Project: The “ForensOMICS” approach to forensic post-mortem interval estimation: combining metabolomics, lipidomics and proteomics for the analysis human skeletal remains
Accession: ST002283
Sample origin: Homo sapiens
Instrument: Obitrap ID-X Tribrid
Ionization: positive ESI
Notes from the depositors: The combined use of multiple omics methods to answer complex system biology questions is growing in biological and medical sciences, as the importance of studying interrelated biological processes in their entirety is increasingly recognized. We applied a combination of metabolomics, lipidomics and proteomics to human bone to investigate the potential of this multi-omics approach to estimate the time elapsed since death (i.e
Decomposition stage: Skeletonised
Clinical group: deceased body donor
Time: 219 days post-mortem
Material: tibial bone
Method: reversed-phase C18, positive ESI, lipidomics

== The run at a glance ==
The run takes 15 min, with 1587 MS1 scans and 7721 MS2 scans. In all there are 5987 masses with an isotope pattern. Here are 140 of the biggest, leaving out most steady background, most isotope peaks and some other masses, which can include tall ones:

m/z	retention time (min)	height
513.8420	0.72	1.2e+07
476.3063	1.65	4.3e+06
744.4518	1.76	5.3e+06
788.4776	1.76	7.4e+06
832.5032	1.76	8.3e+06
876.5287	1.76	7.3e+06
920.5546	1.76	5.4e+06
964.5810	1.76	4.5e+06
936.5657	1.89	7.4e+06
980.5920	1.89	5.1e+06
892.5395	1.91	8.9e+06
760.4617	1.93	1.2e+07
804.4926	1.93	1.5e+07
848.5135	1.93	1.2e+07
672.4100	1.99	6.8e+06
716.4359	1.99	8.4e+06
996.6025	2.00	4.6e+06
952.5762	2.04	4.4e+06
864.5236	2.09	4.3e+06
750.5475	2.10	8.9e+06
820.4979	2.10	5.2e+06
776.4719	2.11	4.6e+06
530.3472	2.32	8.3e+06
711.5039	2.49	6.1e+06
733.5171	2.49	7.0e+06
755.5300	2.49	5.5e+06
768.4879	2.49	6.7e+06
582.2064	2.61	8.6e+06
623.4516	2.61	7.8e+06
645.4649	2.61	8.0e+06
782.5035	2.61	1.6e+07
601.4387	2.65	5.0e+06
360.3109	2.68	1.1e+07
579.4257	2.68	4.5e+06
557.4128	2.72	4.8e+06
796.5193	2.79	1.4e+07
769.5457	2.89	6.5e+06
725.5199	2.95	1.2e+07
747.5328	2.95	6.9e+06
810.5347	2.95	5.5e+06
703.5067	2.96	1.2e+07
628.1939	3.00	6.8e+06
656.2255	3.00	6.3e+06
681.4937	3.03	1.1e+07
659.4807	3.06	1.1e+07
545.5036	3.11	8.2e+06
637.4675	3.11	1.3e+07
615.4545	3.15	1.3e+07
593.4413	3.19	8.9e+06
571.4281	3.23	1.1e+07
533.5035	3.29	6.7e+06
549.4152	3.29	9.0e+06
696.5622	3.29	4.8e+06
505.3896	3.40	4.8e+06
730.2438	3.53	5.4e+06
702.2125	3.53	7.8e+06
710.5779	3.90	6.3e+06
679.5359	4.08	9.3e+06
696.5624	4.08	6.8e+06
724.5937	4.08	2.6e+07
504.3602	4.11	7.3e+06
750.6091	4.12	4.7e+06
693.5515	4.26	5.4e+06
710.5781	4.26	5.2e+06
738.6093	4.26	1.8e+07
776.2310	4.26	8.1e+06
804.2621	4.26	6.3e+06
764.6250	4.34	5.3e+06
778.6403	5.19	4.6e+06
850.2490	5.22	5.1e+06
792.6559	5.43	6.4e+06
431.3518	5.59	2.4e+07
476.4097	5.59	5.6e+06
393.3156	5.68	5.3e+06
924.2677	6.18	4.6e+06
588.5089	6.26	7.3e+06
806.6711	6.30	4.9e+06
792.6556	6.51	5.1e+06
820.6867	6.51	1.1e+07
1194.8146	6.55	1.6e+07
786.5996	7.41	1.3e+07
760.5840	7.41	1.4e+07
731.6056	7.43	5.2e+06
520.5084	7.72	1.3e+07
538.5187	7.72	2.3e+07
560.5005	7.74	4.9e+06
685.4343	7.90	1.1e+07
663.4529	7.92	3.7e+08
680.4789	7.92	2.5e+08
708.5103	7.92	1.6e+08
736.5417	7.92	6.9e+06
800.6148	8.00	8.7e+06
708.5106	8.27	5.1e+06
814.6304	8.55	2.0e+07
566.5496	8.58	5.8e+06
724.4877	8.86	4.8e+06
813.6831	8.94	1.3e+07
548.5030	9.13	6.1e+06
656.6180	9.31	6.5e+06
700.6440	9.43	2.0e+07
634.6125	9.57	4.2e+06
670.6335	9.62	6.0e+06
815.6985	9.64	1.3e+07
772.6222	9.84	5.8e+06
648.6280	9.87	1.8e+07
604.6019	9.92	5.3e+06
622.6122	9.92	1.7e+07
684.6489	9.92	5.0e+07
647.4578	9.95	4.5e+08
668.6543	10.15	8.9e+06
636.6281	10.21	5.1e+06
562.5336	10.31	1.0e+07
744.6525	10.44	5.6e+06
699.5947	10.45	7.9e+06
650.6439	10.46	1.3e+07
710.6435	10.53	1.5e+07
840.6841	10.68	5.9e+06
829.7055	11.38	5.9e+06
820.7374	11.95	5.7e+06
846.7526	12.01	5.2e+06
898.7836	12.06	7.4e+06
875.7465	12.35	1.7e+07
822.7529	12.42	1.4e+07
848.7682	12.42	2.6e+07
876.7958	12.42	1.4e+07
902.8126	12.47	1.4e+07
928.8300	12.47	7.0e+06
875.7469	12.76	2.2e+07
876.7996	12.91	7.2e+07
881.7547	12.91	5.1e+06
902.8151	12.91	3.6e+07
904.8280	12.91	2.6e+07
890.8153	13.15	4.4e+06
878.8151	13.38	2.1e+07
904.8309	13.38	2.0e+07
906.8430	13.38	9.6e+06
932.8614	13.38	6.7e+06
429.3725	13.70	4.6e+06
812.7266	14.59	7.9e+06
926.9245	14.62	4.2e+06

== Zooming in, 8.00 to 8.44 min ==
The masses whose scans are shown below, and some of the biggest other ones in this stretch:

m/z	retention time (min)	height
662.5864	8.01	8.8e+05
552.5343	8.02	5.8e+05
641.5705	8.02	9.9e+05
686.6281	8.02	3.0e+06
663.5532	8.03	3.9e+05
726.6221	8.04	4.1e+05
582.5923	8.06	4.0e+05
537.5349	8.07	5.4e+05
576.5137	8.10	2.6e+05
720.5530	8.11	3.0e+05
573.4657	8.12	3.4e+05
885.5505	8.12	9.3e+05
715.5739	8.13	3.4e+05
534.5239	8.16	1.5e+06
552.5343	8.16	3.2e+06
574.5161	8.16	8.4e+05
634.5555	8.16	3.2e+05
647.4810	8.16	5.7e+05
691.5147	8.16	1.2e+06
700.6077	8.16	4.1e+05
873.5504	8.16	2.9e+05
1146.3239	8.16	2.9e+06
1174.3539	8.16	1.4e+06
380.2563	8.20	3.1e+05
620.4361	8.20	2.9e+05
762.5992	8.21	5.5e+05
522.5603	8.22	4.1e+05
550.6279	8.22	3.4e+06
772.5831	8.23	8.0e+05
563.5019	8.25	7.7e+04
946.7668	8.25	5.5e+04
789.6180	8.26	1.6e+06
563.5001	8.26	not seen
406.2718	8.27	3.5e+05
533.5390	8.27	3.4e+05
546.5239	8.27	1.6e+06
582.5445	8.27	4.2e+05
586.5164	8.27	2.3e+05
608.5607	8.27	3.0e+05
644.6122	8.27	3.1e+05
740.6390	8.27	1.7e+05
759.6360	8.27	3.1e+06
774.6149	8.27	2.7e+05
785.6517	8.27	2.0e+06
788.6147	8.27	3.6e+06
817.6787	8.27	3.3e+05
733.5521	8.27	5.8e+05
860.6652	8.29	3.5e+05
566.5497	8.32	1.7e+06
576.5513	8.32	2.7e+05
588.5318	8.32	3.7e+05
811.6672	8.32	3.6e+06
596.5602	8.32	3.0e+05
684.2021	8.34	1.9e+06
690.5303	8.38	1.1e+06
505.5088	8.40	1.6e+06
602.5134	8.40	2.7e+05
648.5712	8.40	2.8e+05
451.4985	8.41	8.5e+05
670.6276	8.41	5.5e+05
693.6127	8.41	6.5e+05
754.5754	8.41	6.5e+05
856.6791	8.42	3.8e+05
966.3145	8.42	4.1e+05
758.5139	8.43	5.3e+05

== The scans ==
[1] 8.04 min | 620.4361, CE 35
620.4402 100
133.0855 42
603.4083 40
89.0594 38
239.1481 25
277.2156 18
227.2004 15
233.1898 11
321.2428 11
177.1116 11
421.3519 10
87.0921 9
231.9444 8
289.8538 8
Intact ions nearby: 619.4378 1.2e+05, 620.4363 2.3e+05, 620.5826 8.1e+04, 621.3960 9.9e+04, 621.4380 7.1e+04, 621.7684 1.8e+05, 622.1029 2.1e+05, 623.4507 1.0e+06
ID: Precursor loses NH3 to 603.4083. Fragments with one fitting formula: 89.0594 C4H9O2+. Commonly read as 89.0594 (polyethylene glycol unit), though other structures fit.

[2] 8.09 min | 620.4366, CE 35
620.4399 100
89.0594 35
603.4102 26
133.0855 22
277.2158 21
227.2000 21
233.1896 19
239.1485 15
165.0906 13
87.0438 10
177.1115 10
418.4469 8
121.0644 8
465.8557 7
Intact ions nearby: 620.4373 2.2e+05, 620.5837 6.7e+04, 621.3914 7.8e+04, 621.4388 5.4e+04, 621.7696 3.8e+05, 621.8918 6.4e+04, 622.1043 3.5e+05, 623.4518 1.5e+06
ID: Precursor loses NH3 to 603.4102. Fragments with one fitting formula: 121.0644 C8H9O+, 89.0594 C4H9O2+, 87.0438 C4H7O2+. Commonly read as 89.0594 (polyethylene glycol unit), though other structures fit. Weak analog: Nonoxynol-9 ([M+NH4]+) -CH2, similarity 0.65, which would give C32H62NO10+.

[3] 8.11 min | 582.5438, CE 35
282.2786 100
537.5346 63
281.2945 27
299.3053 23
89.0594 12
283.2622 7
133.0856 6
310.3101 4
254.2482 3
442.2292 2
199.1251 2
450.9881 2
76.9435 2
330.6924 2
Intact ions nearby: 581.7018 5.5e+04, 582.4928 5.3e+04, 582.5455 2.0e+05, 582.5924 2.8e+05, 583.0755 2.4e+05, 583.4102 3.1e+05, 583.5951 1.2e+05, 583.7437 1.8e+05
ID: Tentative composition C36H72NO4+. (p = 0.50) The spectrum may be mixed.
Peak formulas, by exact mass:
310.3101 C20H40NO+
283.2622 C18H35O2+
282.2786 C18H36NO+

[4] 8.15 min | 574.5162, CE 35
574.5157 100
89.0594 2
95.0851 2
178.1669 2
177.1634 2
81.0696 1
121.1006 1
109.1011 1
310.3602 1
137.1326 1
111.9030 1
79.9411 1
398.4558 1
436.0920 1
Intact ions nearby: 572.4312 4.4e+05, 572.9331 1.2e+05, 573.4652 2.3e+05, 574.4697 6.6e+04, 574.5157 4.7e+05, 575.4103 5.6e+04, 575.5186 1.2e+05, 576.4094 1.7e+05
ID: [M+Na]+ of Cer 35:1;O2, C35H69NO3. Another ion of the same compound would help confirm this. (p = 0.92).
Peak formulas, by exact mass:
574.5157 precursor
177.1634 C13H21+
137.1326 C10H17+
121.1006 C9H13+
109.1011 C8H13+
95.0851 C7H11+
81.0696 C6H9+

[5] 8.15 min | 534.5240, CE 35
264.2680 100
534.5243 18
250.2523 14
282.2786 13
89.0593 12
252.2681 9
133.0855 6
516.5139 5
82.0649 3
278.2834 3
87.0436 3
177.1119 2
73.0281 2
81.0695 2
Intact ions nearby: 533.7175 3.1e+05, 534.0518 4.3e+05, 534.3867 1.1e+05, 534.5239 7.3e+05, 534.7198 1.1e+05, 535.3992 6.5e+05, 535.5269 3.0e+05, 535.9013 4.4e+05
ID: Composition C35H68NO2+; not identified further. (p = 1.00). Likely class: Sphingolipids.
Peak formulas, by exact mass:
534.5243 precursor
516.5139 C35H66NO+
282.2786 C18H36NO+
264.2680 C18H34N+
252.2681 C17H34N+
250.2523 C17H32N+

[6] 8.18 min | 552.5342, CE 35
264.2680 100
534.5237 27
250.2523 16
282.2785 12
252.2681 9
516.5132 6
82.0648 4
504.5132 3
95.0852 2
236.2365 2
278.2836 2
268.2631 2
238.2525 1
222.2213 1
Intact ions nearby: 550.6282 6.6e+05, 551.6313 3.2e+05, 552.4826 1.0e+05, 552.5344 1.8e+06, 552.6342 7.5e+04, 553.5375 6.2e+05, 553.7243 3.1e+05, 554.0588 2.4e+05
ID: Comes out with scan 4, and the two masses fit one molecule, C35H69NO3, as [M+Na]+ there and [M+H]+ here. Level 3: Cer 18:1;O2/17:0 | C35H69NO3 | [M+H]+. Double-bond positions are not determined.
Peak formulas, by exact mass:
534.5237 C35H68NO2+
516.5132 C35H66NO+
282.2785 C18H36NO+
264.2680 C18H34N+
252.2681 C17H34N+
250.2523 C17H32N+

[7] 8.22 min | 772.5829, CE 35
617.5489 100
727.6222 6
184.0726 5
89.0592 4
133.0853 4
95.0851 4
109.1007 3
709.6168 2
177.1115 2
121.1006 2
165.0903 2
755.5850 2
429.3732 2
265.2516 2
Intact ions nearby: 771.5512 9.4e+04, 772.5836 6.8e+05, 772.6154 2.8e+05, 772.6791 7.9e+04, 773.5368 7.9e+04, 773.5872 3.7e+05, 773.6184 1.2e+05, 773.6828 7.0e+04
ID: Composition C43H83NO8P+; not identified further. (p = 0.99). Likely class: Glycerophospholipids.
Peak formulas, by exact mass:
617.5489 C40H73O4+
184.0726 C5H15NO4P+

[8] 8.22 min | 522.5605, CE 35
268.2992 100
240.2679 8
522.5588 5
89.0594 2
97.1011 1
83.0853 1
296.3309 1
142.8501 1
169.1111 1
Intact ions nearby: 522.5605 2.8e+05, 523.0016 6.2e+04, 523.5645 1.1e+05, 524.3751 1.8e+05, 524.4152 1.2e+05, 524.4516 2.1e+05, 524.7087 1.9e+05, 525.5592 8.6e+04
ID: C35H72NO+ fits the precursor's mass; [M+H]+ of C35H71NO. Structure not assigned.
Peak formulas, by exact mass:
522.5588 precursor
268.2992 C18H38N+
240.2679 C16H34N+

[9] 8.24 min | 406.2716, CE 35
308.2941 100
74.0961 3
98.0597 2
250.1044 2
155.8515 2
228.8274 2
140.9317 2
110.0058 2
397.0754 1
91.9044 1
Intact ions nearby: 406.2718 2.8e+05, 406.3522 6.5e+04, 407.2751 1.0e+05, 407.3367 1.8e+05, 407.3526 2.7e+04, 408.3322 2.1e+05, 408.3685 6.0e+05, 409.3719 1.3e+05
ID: Likely formula C20H40NO5P ([M+H]+, ion C20H41NO5P+). This scan alone may not settle the call. (p = 0.75).
Peak formulas, by exact mass:
308.2941 C20H38NO+

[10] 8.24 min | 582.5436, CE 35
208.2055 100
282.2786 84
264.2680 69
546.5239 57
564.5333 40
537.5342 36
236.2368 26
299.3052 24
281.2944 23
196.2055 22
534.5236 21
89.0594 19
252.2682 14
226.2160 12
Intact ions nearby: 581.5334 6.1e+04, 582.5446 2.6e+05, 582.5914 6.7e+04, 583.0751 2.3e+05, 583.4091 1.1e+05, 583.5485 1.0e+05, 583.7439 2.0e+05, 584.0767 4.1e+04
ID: Likely formula C36H71NO4 ([M+H]+, ion C36H72NO4+). (p = 0.97) The spectrum may be mixed.
Peak formulas, by exact mass:
564.5333 C36H70NO3+
546.5239 C36H68NO2+
534.5236 C35H68NO2+
282.2786 C18H36NO+
264.2680 C18H34N+
252.2682 C17H34N+
236.2368 C16H30N+
226.2160 C14H28NO+
208.2055 C14H26N+
196.2055 C13H26N+

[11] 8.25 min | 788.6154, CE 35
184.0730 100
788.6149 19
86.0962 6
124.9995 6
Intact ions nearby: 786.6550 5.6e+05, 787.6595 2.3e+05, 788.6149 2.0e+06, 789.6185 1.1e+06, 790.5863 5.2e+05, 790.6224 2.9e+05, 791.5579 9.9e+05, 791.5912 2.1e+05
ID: [M+H]+ of PC 36:1, C44H86NO8P. (p = 0.95).
Peak formulas, by exact mass:
788.6149 precursor
184.0730 C5H15NO4P+
124.9995 C2H6O4P+
86.0962 C5H12N+

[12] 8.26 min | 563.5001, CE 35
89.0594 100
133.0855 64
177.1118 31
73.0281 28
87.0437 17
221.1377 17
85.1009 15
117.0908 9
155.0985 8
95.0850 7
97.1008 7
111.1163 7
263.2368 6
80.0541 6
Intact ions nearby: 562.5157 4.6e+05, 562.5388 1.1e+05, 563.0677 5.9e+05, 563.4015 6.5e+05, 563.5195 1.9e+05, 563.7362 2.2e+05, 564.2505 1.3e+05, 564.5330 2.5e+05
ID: Tentative composition C36H67O4+. (p = 0.82).
Peak formulas, by exact mass:
263.2368 C18H31O+
117.0908 C6H13O2+
111.1163 C8H15+
97.1008 C7H13+
95.0850 C7H11+
87.0437 C4H7O2+
85.1009 C6H13+
73.0281 C3H5O2+

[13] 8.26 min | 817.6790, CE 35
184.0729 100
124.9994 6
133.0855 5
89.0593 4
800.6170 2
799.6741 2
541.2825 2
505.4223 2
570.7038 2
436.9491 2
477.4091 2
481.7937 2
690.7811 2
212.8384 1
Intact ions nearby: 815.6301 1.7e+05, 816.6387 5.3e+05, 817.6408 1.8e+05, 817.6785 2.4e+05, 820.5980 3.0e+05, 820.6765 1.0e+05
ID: Tentatively the lipid PC O-38:2 (C46H90NO7P, [M+NH4]+). (p = 0.64).
Peak formulas, by exact mass:
184.0729 C5H15NO4P+
124.9994 C2H6O4P+

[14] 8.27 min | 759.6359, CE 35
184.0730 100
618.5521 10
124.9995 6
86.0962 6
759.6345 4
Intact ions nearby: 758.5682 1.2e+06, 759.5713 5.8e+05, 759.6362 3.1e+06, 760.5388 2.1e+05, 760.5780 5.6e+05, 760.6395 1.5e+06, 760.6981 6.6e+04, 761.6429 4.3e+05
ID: [M+H]+ of SM 38:1;O2, C43H87N2O6P. (p = 0.99).
Peak formulas, by exact mass:
759.6345 precursor
184.0730 C5H15NO4P+
124.9995 C2H6O4P+
86.0962 C5H12N+

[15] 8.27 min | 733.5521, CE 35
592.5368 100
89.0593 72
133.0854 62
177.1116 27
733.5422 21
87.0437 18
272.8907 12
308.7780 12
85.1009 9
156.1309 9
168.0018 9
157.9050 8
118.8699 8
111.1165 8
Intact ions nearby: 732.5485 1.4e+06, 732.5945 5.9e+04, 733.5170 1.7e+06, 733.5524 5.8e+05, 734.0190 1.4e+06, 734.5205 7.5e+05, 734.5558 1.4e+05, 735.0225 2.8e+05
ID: Tentative composition C40H79NO8P+. The selected precursor is its M+1 isotope peak. (p = 0.75) The spectrum may be mixed.

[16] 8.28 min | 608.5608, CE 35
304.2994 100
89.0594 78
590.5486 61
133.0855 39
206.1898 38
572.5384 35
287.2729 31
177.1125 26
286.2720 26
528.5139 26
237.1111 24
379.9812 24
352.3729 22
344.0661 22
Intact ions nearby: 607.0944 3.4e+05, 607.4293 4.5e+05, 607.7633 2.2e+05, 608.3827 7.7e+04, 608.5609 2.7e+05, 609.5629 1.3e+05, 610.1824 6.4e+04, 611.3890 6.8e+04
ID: Tentative composition C38H74NO4+. (p = 0.74).
Peak formulas, by exact mass:
590.5486 C38H72NO3+
572.5384 C38H70NO2+
528.5139 C36H66NO+
304.2994 C21H38N+
287.2729 C21H35+
286.2720 C17H36NO2+
206.1898 C14H24N+

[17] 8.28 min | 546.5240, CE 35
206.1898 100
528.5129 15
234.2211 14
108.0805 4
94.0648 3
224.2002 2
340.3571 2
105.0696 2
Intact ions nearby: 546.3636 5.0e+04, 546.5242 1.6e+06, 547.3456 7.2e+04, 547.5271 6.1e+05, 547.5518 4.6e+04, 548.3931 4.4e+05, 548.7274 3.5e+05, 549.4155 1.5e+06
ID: Composition C36H68NO2+; not identified further. (p = 1.00). Likely class: Fatty Acyls.
Peak formulas, by exact mass:
528.5129 C36H66NO+
234.2211 C16H28N+
206.1898 C14H24N+
108.0805 C7H10N+

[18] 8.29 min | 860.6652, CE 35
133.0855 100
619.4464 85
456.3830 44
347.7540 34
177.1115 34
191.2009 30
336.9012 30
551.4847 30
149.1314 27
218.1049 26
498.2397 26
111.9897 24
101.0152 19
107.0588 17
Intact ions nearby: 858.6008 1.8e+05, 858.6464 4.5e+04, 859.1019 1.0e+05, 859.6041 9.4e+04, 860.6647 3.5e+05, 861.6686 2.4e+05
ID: Fragments with one fitting formula: 149.1314 C11H17+.

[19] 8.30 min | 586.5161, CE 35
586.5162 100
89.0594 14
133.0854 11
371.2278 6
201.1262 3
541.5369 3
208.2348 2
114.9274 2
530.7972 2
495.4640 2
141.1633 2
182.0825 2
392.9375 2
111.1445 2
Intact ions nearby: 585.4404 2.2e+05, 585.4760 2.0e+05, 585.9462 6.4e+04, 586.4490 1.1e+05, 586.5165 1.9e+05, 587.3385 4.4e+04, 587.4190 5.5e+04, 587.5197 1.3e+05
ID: Probably Cer 36:2;O2, C36H69NO3, as [M+Na]+. Another ion of the same compound would help confirm this. (p = 0.88).
Peak formulas, by exact mass:
586.5162 precursor
201.1262 C14H17O+
141.1633 C10H21+

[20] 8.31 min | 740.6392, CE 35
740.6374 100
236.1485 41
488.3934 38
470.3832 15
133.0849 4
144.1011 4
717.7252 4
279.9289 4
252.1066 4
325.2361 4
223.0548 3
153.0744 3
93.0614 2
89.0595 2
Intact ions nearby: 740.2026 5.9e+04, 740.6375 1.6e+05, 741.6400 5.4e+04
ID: DGTS or DGTA betaine lipid; DGTS 34:0; C44H85NO7; [M+H]+. Sum composition; the individual chains are not resolved.
Peak formulas, by exact mass:
740.6374 precursor
488.3934 C27H54NO6+
470.3832 C27H52NO5+
325.2361 C19H33O4+
252.1066 C9H18NO7+
236.1485 C10H22NO5+
153.0744 C5H13O5+
144.1011 C7H14NO2+

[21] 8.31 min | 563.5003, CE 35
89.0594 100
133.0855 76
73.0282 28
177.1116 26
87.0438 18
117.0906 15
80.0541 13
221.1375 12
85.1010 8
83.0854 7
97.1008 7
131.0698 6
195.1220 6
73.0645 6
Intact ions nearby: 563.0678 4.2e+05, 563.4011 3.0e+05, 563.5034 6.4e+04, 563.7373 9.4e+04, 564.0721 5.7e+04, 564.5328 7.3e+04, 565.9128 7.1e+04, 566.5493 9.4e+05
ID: Tentative composition C36H67O4+. (p = 0.82) The spectrum may be mixed.
Peak formulas, by exact mass:
131.0698 C6H11O3+
117.0906 C6H13O2+
97.1008 C7H13+
87.0438 C4H7O2+
85.1010 C6H13+
83.0854 C6H11+
73.0645 C4H9O+
73.0282 C3H5O2+

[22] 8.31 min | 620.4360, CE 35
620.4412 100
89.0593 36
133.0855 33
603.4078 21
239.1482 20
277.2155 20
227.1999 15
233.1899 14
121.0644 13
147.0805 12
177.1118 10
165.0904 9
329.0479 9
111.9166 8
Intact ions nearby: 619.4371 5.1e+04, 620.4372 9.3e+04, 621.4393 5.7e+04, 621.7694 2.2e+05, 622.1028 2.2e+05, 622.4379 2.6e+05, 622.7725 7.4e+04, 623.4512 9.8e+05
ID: Precursor loses NH3 to 603.4078. Fragments with one fitting formula: 121.0644 C8H9O+, 89.0593 C4H9O2+. Commonly read as 89.0593 (polyethylene glycol unit), though other structures fit.

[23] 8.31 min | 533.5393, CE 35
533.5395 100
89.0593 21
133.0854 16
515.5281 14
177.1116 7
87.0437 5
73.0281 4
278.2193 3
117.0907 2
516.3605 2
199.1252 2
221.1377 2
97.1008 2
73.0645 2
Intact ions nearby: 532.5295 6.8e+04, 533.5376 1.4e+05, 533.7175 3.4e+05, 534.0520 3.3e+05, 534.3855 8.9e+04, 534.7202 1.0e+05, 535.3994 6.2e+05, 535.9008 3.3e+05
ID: Precursor loses H2O to 515.5281. Fragments with one fitting formula: 117.0907 C6H13O2+, 97.1008 C7H13+, 89.0593 C4H9O2+, 87.0437 C4H7O2+, 73.0645 C4H9O+, 73.0281 C3H5O2+. Commonly read as 89.0593 (polyethylene glycol unit), though other structures fit. The spectrum may be mixed.

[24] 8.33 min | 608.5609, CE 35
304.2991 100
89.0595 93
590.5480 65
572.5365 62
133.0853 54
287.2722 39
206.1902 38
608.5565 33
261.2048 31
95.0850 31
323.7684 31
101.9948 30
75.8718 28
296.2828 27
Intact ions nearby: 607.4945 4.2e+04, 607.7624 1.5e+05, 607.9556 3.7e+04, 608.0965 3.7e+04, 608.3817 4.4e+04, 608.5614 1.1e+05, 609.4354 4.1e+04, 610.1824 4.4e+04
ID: Tentative composition C38H74NO4+. (p = 0.74) The spectrum may be mixed.
Peak formulas, by exact mass:
608.5565 precursor
590.5480 C38H72NO3+
572.5365 C38H70NO2+
304.2991 C21H38N+
287.2722 C21H35+
261.2048 C14H29O4+
206.1902 C14H24N+
95.0850 C7H11+

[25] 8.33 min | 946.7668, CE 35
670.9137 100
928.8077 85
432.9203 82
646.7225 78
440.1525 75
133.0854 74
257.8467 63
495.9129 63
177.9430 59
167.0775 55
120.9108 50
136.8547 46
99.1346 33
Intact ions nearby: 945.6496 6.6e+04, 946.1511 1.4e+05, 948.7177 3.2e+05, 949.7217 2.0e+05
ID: Tentative composition C57H104NO9+. This scan alone may not settle the call. Some main peaks are unassigned, so the spectrum may be mixed.

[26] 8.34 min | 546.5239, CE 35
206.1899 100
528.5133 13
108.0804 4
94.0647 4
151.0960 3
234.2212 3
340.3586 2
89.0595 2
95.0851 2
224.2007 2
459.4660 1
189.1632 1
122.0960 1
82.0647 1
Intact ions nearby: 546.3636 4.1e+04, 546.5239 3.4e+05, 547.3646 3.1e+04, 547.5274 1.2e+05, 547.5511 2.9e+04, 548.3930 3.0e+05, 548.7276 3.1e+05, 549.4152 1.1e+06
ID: Probably Cer 36:2;O2, C36H69NO3, as [M+H-H2O]+. (p = 0.71).
Peak formulas, by exact mass:
528.5133 C36H66NO+
206.1899 C14H24N+
108.0804 C7H10N+
94.0647 C6H8N+

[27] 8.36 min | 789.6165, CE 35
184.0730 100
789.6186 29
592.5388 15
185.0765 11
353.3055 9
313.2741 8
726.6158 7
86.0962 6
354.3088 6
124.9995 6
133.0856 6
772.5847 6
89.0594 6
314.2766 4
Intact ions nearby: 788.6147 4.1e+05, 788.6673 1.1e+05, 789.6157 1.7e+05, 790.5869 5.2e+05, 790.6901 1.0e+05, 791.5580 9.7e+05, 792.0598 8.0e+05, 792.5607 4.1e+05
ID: Tentatively the lipid PC 36:1 (C44H86NO8P, [M+H]+). The selected precursor is its M+1 isotope peak. (p = 0.69)

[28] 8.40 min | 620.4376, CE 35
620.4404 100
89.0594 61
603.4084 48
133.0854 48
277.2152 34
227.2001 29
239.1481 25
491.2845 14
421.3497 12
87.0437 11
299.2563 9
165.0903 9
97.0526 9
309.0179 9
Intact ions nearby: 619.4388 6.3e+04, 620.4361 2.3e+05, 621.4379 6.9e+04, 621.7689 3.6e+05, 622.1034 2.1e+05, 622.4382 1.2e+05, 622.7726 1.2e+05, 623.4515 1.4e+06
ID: Fragments with one fitting formula: 89.0594 C4H9O2+, 87.0437 C4H7O2+. Commonly read as 89.0594 (polyethylene glycol unit), though other structures fit.

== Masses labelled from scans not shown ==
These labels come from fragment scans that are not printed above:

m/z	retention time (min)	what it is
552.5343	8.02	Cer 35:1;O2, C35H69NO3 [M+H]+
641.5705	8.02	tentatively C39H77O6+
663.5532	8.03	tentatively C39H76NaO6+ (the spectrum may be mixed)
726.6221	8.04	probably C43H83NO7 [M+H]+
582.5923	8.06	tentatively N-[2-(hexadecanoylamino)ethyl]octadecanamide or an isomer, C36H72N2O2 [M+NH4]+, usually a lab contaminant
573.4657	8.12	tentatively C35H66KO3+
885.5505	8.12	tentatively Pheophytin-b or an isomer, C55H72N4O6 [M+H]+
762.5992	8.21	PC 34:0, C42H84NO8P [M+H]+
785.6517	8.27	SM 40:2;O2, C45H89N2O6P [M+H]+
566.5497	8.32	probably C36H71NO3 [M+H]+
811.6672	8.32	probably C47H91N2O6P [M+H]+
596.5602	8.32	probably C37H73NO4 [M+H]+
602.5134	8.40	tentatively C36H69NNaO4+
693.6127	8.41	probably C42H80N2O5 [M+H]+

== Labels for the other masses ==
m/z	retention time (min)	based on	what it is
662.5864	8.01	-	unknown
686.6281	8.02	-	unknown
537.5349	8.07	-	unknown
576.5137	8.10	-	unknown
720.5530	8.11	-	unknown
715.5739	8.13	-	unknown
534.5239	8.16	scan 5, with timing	probably [M+H-H2O]+ of the molecule that gives 552.5343 (Cer 18:1;O2/17:0)
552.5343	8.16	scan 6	Cer 18:1;O2/17:0, C35H69NO3 [M+H]+
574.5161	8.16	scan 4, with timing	probably [M+Na]+ of the molecule that gives 552.5343 (Cer 18:1;O2/17:0)
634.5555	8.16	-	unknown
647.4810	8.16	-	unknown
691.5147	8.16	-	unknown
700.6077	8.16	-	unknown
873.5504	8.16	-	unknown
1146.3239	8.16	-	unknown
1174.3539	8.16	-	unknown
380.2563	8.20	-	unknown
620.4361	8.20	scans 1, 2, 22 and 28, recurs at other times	unknown (perhaps background, or a peak's tail)
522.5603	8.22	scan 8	probably C35H71NO [M+H]+
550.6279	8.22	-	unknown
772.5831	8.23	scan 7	C43H83NO8P+
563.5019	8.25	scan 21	tentatively C36H67O4+ (the spectrum may be mixed)
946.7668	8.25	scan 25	tentatively C57H104NO9+ (the spectrum may be mixed)
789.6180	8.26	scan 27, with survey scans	probably an isotope peak of 788.6147
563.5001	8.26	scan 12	tentatively C36H67O4+ (not in the survey scan, so doubtful)
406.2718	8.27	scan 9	probably C20H40NO5P [M+H]+
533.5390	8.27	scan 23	unknown
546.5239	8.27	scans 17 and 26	likely Cer 36:2;O2, C36H69NO3 [M+H-H2O]+
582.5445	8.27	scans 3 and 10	probably C36H71NO4 [M+H]+ (the spectrum may be mixed)
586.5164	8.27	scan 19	likely Cer 36:2;O2, C36H69NO3 [M+Na]+
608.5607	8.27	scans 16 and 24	tentatively C38H74NO4+
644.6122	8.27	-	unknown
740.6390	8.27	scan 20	DGTS 34:0, C44H85NO7 [M+H]+
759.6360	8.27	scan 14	SM 38:1;O2, C43H87N2O6P [M+H]+
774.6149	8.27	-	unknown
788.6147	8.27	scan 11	PC 36:1, C44H86NO8P [M+H]+
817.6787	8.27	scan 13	tentatively PC O-38:2, C46H90NO7P [M+NH4]+
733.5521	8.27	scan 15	perhaps an isotope peak of C40H79NO8P+
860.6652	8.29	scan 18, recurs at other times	unknown (perhaps background, or a peak's tail)
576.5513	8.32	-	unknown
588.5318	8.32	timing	probably [M+Na]+ of the molecule that gives 566.5497 (C36H71NO3)
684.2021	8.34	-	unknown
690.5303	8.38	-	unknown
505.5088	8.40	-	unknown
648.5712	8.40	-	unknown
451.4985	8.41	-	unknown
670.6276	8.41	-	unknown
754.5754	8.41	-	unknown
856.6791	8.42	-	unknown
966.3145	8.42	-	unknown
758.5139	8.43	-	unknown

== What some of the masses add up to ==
- At 8.16 min, 3 masses probably come from one molecule, Cer 18:1;O2/17:0 (C35H69NO3): 552.5343 [M+H]+, 574.5161 [M+Na]+ and 534.5239 [M+H-H2O]+.
- At 8.32 min, 2 masses probably come from one molecule, C36H71NO3: 566.5497 [M+H]+ and 588.5318 [M+Na]+.